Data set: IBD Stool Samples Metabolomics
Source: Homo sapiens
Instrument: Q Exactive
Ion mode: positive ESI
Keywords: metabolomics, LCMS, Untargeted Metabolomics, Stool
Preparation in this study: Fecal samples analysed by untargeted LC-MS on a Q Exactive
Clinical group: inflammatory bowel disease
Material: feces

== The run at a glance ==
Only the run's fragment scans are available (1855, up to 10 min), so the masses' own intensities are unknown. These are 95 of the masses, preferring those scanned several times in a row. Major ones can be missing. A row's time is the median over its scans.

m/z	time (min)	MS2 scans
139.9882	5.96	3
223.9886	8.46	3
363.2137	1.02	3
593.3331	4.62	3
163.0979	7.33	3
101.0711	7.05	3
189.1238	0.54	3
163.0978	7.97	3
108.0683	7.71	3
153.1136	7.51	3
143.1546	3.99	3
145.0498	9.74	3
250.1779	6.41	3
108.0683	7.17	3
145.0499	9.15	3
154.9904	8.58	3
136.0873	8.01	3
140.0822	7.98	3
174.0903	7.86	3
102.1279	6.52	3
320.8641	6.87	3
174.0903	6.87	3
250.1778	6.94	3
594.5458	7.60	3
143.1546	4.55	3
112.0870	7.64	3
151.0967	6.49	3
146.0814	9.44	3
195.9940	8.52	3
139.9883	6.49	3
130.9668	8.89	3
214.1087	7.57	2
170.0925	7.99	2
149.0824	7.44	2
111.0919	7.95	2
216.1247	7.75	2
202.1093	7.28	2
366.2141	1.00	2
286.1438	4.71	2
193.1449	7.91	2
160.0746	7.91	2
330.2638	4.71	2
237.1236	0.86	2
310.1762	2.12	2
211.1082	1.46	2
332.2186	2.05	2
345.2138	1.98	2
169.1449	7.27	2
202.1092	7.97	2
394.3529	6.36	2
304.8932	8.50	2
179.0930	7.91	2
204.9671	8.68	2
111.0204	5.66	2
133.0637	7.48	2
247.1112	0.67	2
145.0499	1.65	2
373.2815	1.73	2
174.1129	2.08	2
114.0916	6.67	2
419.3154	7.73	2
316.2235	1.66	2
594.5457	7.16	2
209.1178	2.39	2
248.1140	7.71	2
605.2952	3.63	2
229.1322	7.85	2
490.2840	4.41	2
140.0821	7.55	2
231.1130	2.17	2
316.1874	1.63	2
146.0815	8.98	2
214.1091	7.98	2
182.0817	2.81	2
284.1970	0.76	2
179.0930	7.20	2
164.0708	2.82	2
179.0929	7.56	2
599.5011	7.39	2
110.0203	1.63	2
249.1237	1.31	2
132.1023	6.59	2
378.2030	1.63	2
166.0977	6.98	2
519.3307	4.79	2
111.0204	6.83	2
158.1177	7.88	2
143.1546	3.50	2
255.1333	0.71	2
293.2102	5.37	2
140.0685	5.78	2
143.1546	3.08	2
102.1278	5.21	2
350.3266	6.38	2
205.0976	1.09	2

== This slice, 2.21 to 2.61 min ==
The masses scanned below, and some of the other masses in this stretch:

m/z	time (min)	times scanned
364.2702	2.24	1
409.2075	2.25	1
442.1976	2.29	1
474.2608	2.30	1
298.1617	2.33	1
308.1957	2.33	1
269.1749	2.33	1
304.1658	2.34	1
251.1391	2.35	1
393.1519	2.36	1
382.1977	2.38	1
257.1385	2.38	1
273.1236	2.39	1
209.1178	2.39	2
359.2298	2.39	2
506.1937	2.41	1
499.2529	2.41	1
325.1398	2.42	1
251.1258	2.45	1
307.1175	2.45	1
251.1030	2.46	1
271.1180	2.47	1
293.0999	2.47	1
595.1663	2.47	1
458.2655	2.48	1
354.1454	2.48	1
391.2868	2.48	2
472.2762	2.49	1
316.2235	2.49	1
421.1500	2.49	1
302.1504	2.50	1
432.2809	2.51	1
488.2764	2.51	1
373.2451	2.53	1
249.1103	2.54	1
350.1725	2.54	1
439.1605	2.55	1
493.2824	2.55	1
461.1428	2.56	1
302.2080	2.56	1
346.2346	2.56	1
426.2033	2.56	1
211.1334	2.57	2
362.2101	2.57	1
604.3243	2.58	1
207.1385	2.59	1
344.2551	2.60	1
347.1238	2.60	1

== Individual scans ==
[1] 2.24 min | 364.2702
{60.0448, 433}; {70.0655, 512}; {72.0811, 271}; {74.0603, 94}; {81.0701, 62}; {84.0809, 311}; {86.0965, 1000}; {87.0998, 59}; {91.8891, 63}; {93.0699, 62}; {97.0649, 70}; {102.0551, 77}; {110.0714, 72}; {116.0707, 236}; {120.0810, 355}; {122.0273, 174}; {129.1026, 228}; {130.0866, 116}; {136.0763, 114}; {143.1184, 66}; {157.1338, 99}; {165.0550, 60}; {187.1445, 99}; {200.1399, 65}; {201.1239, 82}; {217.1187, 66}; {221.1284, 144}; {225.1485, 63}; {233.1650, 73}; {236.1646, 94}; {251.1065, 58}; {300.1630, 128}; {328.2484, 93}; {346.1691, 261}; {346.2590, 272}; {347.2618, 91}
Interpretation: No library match. Ranked ion formulas (unconfirmed): C18H38NO6+ 0.86. Under C18H38NO6+: assigned ions: 346.2590 C18H36NO5+, 328.2484 C18H34NO4+, 165.0550 C9H9O3+, 136.0763 C8H10NO+, 130.0866 C6H12NO2+, 120.0810 C8H10N+, 116.0707 C5H10NO2+, 102.0551 C4H8NO2+, 97.0649 C6H9O+, 93.0699 C7H9+, 86.0965 C5H12N+, 84.0809 C5H10N+, 81.0701 C6H9+, 74.0603 C3H8NO+, 72.0811 C4H10N+, 70.0655 C4H8N+, 60.0448 C2H6NO+. Precursor loses H2O to 346.2590.

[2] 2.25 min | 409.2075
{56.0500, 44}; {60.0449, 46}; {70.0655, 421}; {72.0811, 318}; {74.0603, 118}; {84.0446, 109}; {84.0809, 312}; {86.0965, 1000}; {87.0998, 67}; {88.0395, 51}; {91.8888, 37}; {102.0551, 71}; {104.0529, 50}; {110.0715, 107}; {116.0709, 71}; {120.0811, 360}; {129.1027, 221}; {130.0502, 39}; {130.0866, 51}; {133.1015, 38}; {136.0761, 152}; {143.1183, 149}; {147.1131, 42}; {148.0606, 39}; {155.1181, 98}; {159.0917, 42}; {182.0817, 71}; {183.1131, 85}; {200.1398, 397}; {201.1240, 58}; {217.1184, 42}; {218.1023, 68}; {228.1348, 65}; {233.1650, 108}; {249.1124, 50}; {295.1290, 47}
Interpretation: [M+H]+ of C19H28N4O6; a weak lead is Asn-Ile-Tyr, CCC(C)C(NC(=O)C(N)CC(N)=O)C(=O)NC(Cc1ccc(O)cc1)C(=O)O or something close to it. Likely class: Polypeptides.
Peak formulas, by exact mass: 295.1290: C14H19N2O5+; 249.1124: C14H17O4+; 233.1650: C14H21N2O+; 228.1348: C10H18N3O3+; 218.1023: C9H16NO5+; 217.1184: C9H17N2O4+; 201.1240: C9H17N2O3+; 200.1398: C9H18N3O2+; 183.1131: C9H15N2O2+; 182.0817: C9H12NO3+; 159.0917: C10H11N2+; 155.1181: C8H15N2O+; 147.1131: C6H15N2O2+; 143.1183: C7H15N2O+; 136.0761: C8H10NO+; 130.0866: C6H12NO2+; 129.1027: C6H13N2O+; 120.0811: C8H10N+; 116.0709: C5H10NO2+; 110.0715: C5H8N3+; 102.0551: C4H8NO2+; 88.0395: C3H6NO2+; 86.0965: C5H12N+; 84.0809: C5H10N+; 84.0446: C4H6NO+; 74.0603: C3H8NO+; 72.0811: C4H10N+; 70.0655: C4H8N+; 60.0449: C2H6NO+; 56.0500: C3H6N+
Candidates for C19H28N4O6 [M+H]+, with the chance of each: Asn-Ile-Tyr, CCC(C)C(NC(=O)C(N)CC(N)=O)C(=O)NC(Cc1ccc(O)cc1)C(=O)O (17%); Asn-Leu-Tyr, CC(C)CC(NC(=O)C(N)CC(N)=O)C(=O)NC(Cc1ccc(O)cc1)C(=O)O (4%); Ile-Asn-Tyr, CCC(C)C(N)C(=O)NC(CC(N)=O)C(=O)NC(Cc1ccc(O)cc1)C(=O)O (4%); something else (75%)

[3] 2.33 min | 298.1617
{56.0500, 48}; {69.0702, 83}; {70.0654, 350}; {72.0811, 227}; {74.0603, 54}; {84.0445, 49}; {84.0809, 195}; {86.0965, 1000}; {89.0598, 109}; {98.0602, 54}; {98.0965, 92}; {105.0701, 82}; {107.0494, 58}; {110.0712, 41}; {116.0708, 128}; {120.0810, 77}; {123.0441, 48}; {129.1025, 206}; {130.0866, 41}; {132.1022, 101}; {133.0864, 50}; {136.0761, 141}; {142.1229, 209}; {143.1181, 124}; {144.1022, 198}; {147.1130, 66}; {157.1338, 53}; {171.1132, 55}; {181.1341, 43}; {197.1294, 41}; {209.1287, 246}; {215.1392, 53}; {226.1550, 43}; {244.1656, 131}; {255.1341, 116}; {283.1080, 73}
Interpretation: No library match. Formula: undetermined. Fragments with one fitting formula: 147.1130 C6H15N2O2+, 144.1022 C7H14NO2+, 142.1229 C8H16NO+, 132.1022 C6H14NO2+, 129.1025 C6H13N2O+, 120.0810 C8H10N+, 116.0708 C5H10NO2+, 105.0701 C8H9+, 98.0965 C6H12N+, 98.0602 C5H8NO+, 89.0598 C4H9O2+, 86.0965 C5H12N+, 84.0809 C5H10N+, 74.0603 C3H8NO+, 72.0811 C4H10N+, 70.0654 C4H8N+, 69.0702 C5H9+.

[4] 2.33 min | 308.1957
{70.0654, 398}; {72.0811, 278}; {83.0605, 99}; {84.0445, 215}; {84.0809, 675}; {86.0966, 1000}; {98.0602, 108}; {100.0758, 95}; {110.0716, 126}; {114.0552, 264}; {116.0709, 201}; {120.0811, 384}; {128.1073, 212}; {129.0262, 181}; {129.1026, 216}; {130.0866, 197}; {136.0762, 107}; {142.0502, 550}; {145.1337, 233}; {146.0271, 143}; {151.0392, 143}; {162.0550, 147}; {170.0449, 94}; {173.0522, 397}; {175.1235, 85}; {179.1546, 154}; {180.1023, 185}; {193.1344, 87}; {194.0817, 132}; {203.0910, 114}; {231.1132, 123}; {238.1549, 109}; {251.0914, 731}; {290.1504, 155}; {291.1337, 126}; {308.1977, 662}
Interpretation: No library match. Formula: undetermined. Fragments with one fitting formula: 145.1337 C7H17N2O+, 142.0502 C6H8NO3+, 136.0762 C8H10NO+, 130.0866 C6H12NO2+, 129.1026 C6H13N2O+, 128.1073 C7H14NO+, 120.0811 C8H10N+, 116.0709 C5H10NO2+, 114.0552 C5H8NO2+, 110.0716 C5H8N3+, 100.0758 C5H10NO+, 98.0602 C5H8NO+, 86.0966 C5H12N+, 84.0809 C5H10N+, 84.0445 C4H6NO+, 83.0605 C4H7N2+, 72.0811 C4H10N+, 70.0654 C4H8N+.

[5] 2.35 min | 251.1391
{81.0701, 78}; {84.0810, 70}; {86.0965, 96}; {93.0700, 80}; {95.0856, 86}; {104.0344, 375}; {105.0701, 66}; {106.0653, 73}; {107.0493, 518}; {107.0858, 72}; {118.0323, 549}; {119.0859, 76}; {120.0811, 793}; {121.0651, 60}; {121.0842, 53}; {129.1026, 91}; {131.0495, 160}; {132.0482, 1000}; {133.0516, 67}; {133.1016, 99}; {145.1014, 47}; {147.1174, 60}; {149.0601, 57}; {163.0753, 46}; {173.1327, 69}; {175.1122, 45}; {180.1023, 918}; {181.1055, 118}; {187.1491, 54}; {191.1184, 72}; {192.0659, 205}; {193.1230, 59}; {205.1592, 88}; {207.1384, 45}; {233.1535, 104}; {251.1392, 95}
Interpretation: C13H19N2O3+; most likely C13H18N2O3 as [M+H]+. No structure assigned. Likely class: Carboxylic acids and derivatives. This scan alone may not settle the call.
Peak formulas, by exact mass: 251.1392: C13H19N2O3+ (precursor); 193.1230: C12H17O2+ (CH2N2O lost); 192.0659: C10H10NO3+ (C3H9N lost); 191.1184: C11H15N2O+ (C2H4O2 lost); 180.1023: C10H14NO2+ (C3H5NO lost); 175.1122: C12H15O+ (CH4N2O2 lost); 163.0753: C10H11O2+ (C3H8N2O lost); 149.0601: C9H9O2+; 147.1174: C11H15+; 145.1014: C11H13+; 133.1016: C10H13+; 131.0495: C9H7O+; 129.1026: C6H13N2O+; 121.0651: C8H9O+; 120.0811: C8H10N+; 119.0859: C9H11+; 107.0858: C8H11+; 107.0493: C7H7O+; 106.0653: C7H8N+; 105.0701: C8H9+; 104.0344: C3H6NO3+; 95.0856: C7H11+; 93.0700: C7H9+; 86.0965: C5H12N+; 84.0810: C5H10N+; 81.0701: C6H9+
Candidates for C13H18N2O3 [M+H]+, with the chance of each: COC(=O)C(Cc1ccccc1)NC(=O)C(C)N (50%); something else (50%)

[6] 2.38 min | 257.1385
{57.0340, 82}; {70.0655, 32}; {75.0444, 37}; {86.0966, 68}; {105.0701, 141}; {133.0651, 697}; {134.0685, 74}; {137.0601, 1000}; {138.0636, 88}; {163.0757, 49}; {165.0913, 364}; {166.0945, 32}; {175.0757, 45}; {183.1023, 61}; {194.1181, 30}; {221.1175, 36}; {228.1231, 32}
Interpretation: [M+H]+ of C13H20O5; best candidate, uncertain: 2-[4-(3-Hydroxypropyl)-2-methoxyphenoxy]-1,3-propanediol, COc1cc(CCCO)ccc1OC(CO)CO.
Peak formulas, by exact mass: 183.1023: C10H15O3+ (C3H6O2 lost); 175.0757: C11H11O2+; 165.0913: C10H13O2+ (C3H8O3 lost); 163.0757: C10H11O2+; 137.0601: C8H9O2+; 133.0651: C9H9O+; 105.0701: C8H9+; 57.0340: C3H5O+
Candidates for C13H20O5 [M+H]+, with the chance of each: 2-[4-(3-Hydroxypropyl)-2-methoxyphenoxy]-1,3-propanediol, COc1cc(CCCO)ccc1OC(CO)CO (63%); something else (37%)

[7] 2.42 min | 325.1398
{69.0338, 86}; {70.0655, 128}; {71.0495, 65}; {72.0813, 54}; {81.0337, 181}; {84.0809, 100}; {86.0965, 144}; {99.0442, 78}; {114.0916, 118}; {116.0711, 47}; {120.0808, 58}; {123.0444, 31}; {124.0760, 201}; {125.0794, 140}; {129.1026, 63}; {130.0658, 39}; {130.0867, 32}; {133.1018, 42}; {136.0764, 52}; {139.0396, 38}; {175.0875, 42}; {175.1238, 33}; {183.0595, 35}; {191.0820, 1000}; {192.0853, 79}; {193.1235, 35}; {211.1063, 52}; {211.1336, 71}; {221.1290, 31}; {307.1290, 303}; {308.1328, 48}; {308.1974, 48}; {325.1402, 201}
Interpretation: Likely Quinoxalinedione + 2Methyl +, Cc1cc2[nH]c(=O)c(=O)n(CC(O)C(O)C(O)CO)c2cc1C (C15H20N2O6, [M+H]+). Likely class: Diazanaphthalenes.
Peak formulas, by exact mass: 325.1402: C15H21N2O6+ (precursor); 307.1290: C15H19N2O5+ (H2O lost); 211.1336: C12H19O3+; 191.0820: C10H11N2O2+; 175.0875: C10H11N2O+; 136.0764: C8H10NO+; 133.1018: C10H13+; 129.1026: C6H13N2O+; 124.0760: C7H10NO+; 120.0808: C8H10N+; 116.0711: C5H10NO2+; 114.0916: C6H12NO+; 99.0442: C5H7O2+; 86.0965: C5H12N+; 84.0809: C5H10N+; 81.0337: C5H5O+; 72.0813: C4H10N+; 71.0495: C4H7O+; 70.0655: C4H8N+; 69.0338: C4H5O+
Candidates for C15H20N2O6 [M+H]+, with the chance of each: Quinoxalinedione + 2Methyl +, Cc1cc2[nH]c(=O)c(=O)n(CC(O)C(O)C(O)CO)c2cc1C (70%); something else (30%)

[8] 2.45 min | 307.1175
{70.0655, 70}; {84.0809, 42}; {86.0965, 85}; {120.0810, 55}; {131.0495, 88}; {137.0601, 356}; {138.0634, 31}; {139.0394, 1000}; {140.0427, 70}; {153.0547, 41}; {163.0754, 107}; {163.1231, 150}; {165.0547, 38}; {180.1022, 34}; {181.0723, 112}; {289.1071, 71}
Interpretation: C16H19O6+; most likely C16H18O6 as [M+H]+. No structure assigned. Likely class: Linear 1,3-diarylpropanoids.
Peak formulas, by exact mass: 289.1071: C16H17O5+ (H2O lost); 163.0754: C10H11O2+; 153.0547: C8H9O3+; 139.0394: C7H7O3+; 137.0601: C8H9O2+; 131.0495: C9H7O+
Candidates for C16H18O6 [M+H]+, with the chance of each: COc1cc(CC(O)Cc2c(O)cc(O)cc2O)ccc1O (in silico) (19%); something else (81%)

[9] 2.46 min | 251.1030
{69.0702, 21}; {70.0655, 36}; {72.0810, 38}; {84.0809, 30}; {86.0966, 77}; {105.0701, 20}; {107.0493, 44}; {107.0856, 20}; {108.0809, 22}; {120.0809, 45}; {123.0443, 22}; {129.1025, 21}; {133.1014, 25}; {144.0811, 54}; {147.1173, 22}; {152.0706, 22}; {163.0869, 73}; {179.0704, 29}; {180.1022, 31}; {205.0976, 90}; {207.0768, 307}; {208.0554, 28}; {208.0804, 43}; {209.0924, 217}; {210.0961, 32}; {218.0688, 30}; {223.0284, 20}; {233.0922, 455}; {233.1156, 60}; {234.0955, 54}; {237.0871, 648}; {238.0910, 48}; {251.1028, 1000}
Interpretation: Composition C12H15N2O4+; not identified further.
Peak formulas, by exact mass: 251.1028: C12H15N2O4+ (precursor); 237.0871: C11H13N2O4+ (CH2 lost); 233.0922: C12H13N2O3+ (H2O lost); 209.0924: C10H13N2O3+ (C2H2O lost); 207.0768: C10H11N2O3+ (C2H4O lost); 205.0976: C11H13N2O2+ (CH2O2 lost); 180.1022: C10H14NO2+ (C2HNO2 lost); 179.0704: C10H11O3+ (C2H4N2O lost); 163.0869: C9H11N2O+ (C3H4O3 lost); 144.0811: C10H10N+; 120.0809: C8H10N+; 107.0493: C7H7O+; 84.0809: C5H10N+; 72.0810: C4H10N+; 70.0655: C4H8N+

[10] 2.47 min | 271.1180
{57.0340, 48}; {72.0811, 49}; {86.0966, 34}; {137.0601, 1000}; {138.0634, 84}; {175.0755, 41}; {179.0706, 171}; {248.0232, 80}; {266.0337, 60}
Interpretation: C13H19O6+; most likely C13H18O6 as [M+H]+. No structure assigned.
Peak formulas, by exact mass: 179.0706: C10H11O3+ (C3H8O3 lost); 175.0755: C11H11O2+; 137.0601: C8H9O2+; 57.0340: C3H5O+
Candidates for C13H18O6 [M+H]+, with the chance of each: COc1cc(CCC(=O)OCC(O)CO)ccc1O (in silico) (10%); COc1ccc(CCC(=O)OCC(O)CO)cc1O (in silico) (3%); COc1cc(CCC(=O)OC(CO)CO)ccc1O (in silico) (3%); something else (84%)

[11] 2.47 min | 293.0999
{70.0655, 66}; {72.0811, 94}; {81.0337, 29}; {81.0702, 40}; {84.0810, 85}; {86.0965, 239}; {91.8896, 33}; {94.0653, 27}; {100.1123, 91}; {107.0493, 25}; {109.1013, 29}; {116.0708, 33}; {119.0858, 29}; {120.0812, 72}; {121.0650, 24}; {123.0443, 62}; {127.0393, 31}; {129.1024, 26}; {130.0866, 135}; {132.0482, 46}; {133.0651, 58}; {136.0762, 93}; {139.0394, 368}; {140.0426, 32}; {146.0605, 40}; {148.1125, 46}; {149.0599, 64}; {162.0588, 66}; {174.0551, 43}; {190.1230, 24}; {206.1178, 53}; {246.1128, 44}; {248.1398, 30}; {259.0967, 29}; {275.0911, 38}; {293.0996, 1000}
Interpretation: Comes out with scan 10, and together they fit one molecule, C13H18O6, as [M+H]+ there and [M+Na]+ here. Without that clue: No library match. Ranked ion formulas (unconfirmed): C11H13N6O4+ 0.17; C11H21N2O3S2+ 0.09. Fragments with one fitting formula: 139.0394 C7H7O3+, 136.0762 C8H10NO+, 130.0866 C6H12NO2+, 129.1024 C6H13N2O+, 127.0393 C6H7O3+, 123.0443 C7H7O2+, 121.0650 C8H9O+, 120.0812 C8H10N+, 119.0858 C9H11+, 116.0708 C5H10NO2+, 109.1013 C8H13+, 107.0493 C7H7O+, 100.1123 C6H14N+, 94.0653 C6H8N+, 86.0965 C5H12N+, 84.0810 C5H10N+, 81.0702 C6H9+, 81.0337 C5H5O+, 72.0811 C4H10N+, 70.0655 C4H8N+.

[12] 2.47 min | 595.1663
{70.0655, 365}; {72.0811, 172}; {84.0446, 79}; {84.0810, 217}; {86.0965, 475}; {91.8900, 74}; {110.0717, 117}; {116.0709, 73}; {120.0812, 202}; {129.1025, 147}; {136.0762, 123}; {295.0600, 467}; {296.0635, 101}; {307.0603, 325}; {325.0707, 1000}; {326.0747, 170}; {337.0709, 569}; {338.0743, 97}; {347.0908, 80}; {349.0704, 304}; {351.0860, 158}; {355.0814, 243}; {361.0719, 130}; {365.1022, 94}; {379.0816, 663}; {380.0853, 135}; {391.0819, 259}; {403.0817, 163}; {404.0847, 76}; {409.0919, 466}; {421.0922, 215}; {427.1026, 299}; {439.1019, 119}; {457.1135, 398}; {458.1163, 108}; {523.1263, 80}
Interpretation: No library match. Formula: undetermined. Fragments with one fitting formula: 136.0762 C8H10NO+, 129.1025 C6H13N2O+, 120.0812 C8H10N+, 116.0709 C5H10NO2+, 110.0717 C5H8N3+, 86.0965 C5H12N+, 84.0810 C5H10N+, 84.0446 C4H6NO+, 72.0811 C4H10N+, 70.0655 C4H8N+.

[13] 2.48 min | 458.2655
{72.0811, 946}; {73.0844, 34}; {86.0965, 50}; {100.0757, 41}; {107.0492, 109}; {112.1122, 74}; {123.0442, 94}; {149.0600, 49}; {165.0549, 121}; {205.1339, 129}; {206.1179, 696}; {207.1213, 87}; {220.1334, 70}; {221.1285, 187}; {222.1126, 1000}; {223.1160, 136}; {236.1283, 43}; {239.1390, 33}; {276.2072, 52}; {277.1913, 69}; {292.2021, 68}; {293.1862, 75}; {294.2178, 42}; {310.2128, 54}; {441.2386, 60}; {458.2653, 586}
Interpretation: C25H36N3O5+; most likely C25H35N3O5 as [M+H]+. No structure assigned. Likely class: Phenols.
Peak formulas, by exact mass: 458.2653: C25H36N3O5+ (precursor); 441.2386: C25H33N2O5+ (NH3 lost); 310.2128: C16H28N3O3+; 294.2178: C16H28N3O2+; 293.1862: C16H25N2O3+; 292.2021: C16H26N3O2+; 277.1913: C16H25N2O2+; 276.2072: C16H26N3O+; 236.1283: C13H18NO3+; 222.1126: C12H16NO3+; 221.1285: C12H17N2O2+; 220.1334: C13H18NO2+; 206.1179: C12H16NO2+; 205.1339: C12H17N2O+; 165.0549: C9H9O3+; 149.0600: C9H9O2+; 123.0442: C7H7O2+; 112.1122: C7H14N+; 107.0492: C7H7O+; 100.0757: C5H10NO+; 86.0965: C5H12N+; 72.0811: C4H10N+
Candidates for C25H35N3O5 [M+H]+, with the chance of each: NCCCCN(CCCNC(=O)CCc1ccc(O)cc1)C(=O)CCc1ccc(O)c(O)c1 (in silico) (10%); NCCCCN(CCCNC(=O)CCc1ccc(O)c(O)c1)C(=O)CCc1ccc(O)cc1 (in silico) (6%); something else (84%)

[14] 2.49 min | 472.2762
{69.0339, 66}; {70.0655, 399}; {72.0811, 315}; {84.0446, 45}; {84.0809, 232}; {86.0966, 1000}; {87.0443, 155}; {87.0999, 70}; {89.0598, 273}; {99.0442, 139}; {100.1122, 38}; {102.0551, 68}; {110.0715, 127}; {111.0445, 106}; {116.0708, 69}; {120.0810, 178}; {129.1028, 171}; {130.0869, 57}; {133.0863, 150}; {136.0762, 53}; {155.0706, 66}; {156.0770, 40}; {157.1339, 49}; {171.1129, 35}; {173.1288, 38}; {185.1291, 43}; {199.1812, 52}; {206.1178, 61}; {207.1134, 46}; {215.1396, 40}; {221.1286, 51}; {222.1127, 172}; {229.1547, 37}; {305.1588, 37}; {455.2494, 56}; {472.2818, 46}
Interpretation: Best ion formula, uncertain: C21H38N5O7+. This scan alone may not settle the call.
Peak formulas, by exact mass: 472.2818: C21H38N5O7+ (precursor); 455.2494: C21H35N4O7+ (NH3 lost); 222.1127: C12H16NO3+; 221.1286: C12H17N2O2+; 215.1396: C10H19N2O3+; 207.1134: C11H15N2O2+; 206.1178: C12H16NO2+; 199.1812: C11H23N2O+; 185.1291: C9H17N2O2+; 157.1339: C8H17N2O+; 156.0770: C6H10N3O2+; 155.0706: C8H11O3+; 136.0762: C8H10NO+; 133.0863: C6H13O3+; 130.0869: C6H12NO2+; 129.1028: C6H13N2O+; 120.0810: C8H10N+; 116.0708: C5H10NO2+; 111.0445: C6H7O2+; 110.0715: C5H8N3+; 102.0551: C4H8NO2+; 99.0442: C5H7O2+; 89.0598: C4H9O2+; 87.0443: C4H7O2+; 86.0966: C5H12N+; 84.0809: C5H10N+; 84.0446: C4H6NO+; 72.0811: C4H10N+; 70.0655: C4H8N+; 69.0339: C4H5O+

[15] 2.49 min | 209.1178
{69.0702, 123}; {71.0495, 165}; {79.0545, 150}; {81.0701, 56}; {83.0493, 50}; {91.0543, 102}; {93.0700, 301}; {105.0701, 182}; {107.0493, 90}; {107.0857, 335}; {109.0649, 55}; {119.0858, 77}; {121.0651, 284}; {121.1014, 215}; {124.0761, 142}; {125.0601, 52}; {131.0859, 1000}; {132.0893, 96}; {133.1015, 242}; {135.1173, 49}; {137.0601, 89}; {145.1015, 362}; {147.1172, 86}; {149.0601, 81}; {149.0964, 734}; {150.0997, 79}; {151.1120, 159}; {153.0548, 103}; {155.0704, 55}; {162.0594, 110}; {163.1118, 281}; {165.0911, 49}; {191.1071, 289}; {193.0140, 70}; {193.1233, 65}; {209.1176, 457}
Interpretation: Composition C12H17O3+; not identified further.
Peak formulas, by exact mass: 209.1176: C12H17O3+ (precursor); 191.1071: C12H15O2+ (H2O lost); 165.0911: C10H13O2+ (C2H4O lost); 163.1118: C11H15O+ (CH2O2 lost); 155.0704: C8H11O3+ (C4H6 lost); 153.0548: C8H9O3+ (C4H8 lost); 151.1120: C10H15O+ (C2H2O2 lost); 149.0964: C10H13O+ (C2H4O2 lost); 149.0601: C9H9O2+ (C3H8O lost); 147.1172: C11H15+ (CH2O3 lost); 145.1015: C11H13+ (CH2O2 + H2O lost); 137.0601: C8H9O2+ (C4H8O lost); 135.1173: C10H15+ (C2H2O3 lost); 133.1015: C10H13+ (C2H4O3 lost); 131.0859: C10H11+ (C2H6O3 lost); 125.0601: C7H9O2+ (C5H8O lost); 121.1014: C9H13+ (C3H4O3 lost); 121.0651: C8H9O+ (C4H8O2 lost); 119.0858: C9H11+ (C3H6O3 lost); 109.0649: C7H9O+; 107.0857: C8H11+; 107.0493: C7H7O+; 105.0701: C8H9+; 93.0700: C7H9+; 91.0543: C7H7+; 83.0493: C5H7O+; 81.0701: C6H9+; 79.0545: C6H7+; 71.0495: C4H7O+; 69.0702: C5H9+

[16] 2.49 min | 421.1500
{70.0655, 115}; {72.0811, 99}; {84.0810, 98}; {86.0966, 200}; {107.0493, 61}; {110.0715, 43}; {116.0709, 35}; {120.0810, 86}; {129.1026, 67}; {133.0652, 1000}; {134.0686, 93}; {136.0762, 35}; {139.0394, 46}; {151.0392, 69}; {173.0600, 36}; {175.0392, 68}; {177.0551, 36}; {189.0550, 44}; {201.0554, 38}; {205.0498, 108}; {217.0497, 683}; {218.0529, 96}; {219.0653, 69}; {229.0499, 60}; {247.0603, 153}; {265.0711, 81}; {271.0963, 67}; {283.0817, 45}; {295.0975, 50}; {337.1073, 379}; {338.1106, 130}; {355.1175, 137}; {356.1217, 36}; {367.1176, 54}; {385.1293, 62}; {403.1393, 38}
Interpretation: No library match. Formula: undetermined. Fragments with one fitting formula: 129.1026 C6H13N2O+, 120.0810 C8H10N+, 107.0493 C7H7O+, 86.0966 C5H12N+, 84.0810 C5H10N+, 72.0811 C4H10N+, 70.0655 C4H8N+.

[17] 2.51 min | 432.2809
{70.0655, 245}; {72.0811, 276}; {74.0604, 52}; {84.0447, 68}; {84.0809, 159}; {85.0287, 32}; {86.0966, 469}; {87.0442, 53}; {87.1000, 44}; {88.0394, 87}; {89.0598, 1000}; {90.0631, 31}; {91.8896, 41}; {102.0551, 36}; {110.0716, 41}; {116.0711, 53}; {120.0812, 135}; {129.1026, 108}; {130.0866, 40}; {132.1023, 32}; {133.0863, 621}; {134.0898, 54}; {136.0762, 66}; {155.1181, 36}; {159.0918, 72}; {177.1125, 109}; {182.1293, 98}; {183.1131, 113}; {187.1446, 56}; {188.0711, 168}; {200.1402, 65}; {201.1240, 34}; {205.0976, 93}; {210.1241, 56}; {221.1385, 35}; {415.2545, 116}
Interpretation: Composition C18H42NO10+; not identified further. Likely class: Organooxygen compounds.
Peak formulas, by exact mass: 415.2545: C18H39O10+ (NH3 lost); 188.0711: C11H10NO2+; 177.1125: C8H17O4+; 133.0863: C6H13O3+; 89.0598: C4H9O2+; 87.0442: C4H7O2+

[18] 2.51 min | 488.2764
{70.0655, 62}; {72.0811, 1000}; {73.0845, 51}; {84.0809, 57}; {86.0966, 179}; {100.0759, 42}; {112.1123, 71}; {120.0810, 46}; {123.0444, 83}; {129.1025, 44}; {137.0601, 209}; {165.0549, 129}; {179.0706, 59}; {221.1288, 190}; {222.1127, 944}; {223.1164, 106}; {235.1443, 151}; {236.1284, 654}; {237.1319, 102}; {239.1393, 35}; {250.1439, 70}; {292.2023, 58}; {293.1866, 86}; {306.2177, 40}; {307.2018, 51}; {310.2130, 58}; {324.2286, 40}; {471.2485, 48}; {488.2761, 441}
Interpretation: Composition C26H38N3O6+; not identified further. Likely class: Phenols.
Peak formulas, by exact mass: 488.2761: C26H38N3O6+ (precursor); 471.2485: C26H35N2O6+ (NH3 lost); 324.2286: C17H30N3O3+; 310.2130: C16H28N3O3+; 307.2018: C17H27N2O3+; 306.2177: C17H28N3O2+; 293.1866: C16H25N2O3+; 292.2023: C16H26N3O2+; 250.1439: C14H20NO3+; 236.1284: C13H18NO3+; 235.1443: C13H19N2O2+; 222.1127: C12H16NO3+; 221.1288: C12H17N2O2+; 179.0706: C10H11O3+; 165.0549: C9H9O3+; 137.0601: C8H9O2+; 129.1025: C6H13N2O+; 123.0444: C7H7O2+; 120.0810: C8H10N+; 112.1123: C7H14N+; 100.0759: C5H10NO+; 86.0966: C5H12N+; 84.0809: C5H10N+; 72.0811: C4H10N+; 70.0655: C4H8N+

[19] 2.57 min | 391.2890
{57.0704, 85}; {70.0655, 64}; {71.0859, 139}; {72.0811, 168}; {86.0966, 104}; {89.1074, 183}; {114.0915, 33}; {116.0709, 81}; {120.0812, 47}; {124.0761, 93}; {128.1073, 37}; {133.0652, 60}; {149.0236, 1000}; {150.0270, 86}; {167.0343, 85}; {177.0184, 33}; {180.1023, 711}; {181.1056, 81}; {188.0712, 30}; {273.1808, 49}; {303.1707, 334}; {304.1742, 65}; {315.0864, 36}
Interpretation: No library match. Formula: undetermined. Fragments with one fitting formula: 124.0761 C7H10NO+, 116.0709 C5H10NO2+, 89.1074 C4H13N2+, 86.0966 C5H12N+, 72.0811 C4H10N+, 71.0859 C5H11+, 70.0655 C4H8N+, 57.0704 C4H9+.

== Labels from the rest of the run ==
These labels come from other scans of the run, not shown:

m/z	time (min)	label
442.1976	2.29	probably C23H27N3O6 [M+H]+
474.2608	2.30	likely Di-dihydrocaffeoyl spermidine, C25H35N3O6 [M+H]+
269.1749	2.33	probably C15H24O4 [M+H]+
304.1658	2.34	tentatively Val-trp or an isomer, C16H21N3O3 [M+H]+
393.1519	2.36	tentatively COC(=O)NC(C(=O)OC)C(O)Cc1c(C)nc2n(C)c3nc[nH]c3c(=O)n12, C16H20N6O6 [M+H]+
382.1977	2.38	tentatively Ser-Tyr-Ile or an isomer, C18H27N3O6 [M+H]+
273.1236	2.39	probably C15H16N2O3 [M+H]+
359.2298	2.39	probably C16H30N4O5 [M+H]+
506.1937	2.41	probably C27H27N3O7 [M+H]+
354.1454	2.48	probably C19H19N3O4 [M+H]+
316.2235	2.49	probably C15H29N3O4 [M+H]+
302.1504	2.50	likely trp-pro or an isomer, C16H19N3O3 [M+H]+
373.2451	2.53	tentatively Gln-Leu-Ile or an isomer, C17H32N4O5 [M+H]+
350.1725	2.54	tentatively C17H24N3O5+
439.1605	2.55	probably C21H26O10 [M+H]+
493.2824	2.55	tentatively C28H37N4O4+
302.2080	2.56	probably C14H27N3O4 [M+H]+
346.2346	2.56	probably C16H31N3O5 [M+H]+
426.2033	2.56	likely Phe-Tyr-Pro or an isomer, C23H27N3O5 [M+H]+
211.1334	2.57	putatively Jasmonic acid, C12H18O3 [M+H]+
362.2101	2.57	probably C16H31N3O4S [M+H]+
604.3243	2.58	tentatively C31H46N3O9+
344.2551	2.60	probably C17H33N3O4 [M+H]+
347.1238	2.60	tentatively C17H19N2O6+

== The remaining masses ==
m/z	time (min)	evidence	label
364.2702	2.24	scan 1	unknown
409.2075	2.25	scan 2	tentatively Asn-Ile-Tyr or an isomer, C19H28N4O6 [M+H]+
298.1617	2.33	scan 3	unknown
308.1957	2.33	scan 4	unknown
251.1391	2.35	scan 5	probably C13H18N2O3 [M+H]+
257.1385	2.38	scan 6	tentatively 2-[4-(3-Hydroxypropyl)-2-methoxyphenoxy]-1,3-propanediol, C13H20O5 [M+H]+
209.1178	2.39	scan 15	C12H17O3+
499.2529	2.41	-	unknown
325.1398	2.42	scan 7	likely Quinoxalinedione + 2Methyl +, C15H20N2O6 [M+H]+
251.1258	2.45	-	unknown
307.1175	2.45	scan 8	probably C16H18O6 [M+H]+
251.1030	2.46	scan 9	C12H15N2O4+
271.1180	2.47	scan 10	probably C13H18O6 [M+H]+
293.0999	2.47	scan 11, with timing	probably [M+Na]+ of the molecule that gives 271.1180 (C13H18O6)
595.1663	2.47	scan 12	unknown
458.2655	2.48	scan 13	probably C25H35N3O5 [M+H]+
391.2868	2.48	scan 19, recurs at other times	unknown (perhaps background, or a peak's tail)
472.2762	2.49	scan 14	tentatively C21H38N5O7+
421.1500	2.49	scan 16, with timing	probably [M+H-H2O]+ of the molecule that gives 439.1605 (C21H26O10)
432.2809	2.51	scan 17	C18H42NO10+
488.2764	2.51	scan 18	C26H38N3O6+
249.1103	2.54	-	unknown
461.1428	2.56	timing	probably [M+Na]+ of the molecule that gives 439.1605 (C21H26O10)
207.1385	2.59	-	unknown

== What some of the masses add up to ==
- At 2.47 min, 2 masses probably come from one molecule, C13H18O6: 271.1180 [M+H]+ and 293.0999 [M+Na]+.
- At 2.55 min, 3 masses probably come from one molecule, C21H26O10: 439.1605 [M+H]+, 461.1428 [M+Na]+ and 421.1500 [M+H-H2O]+.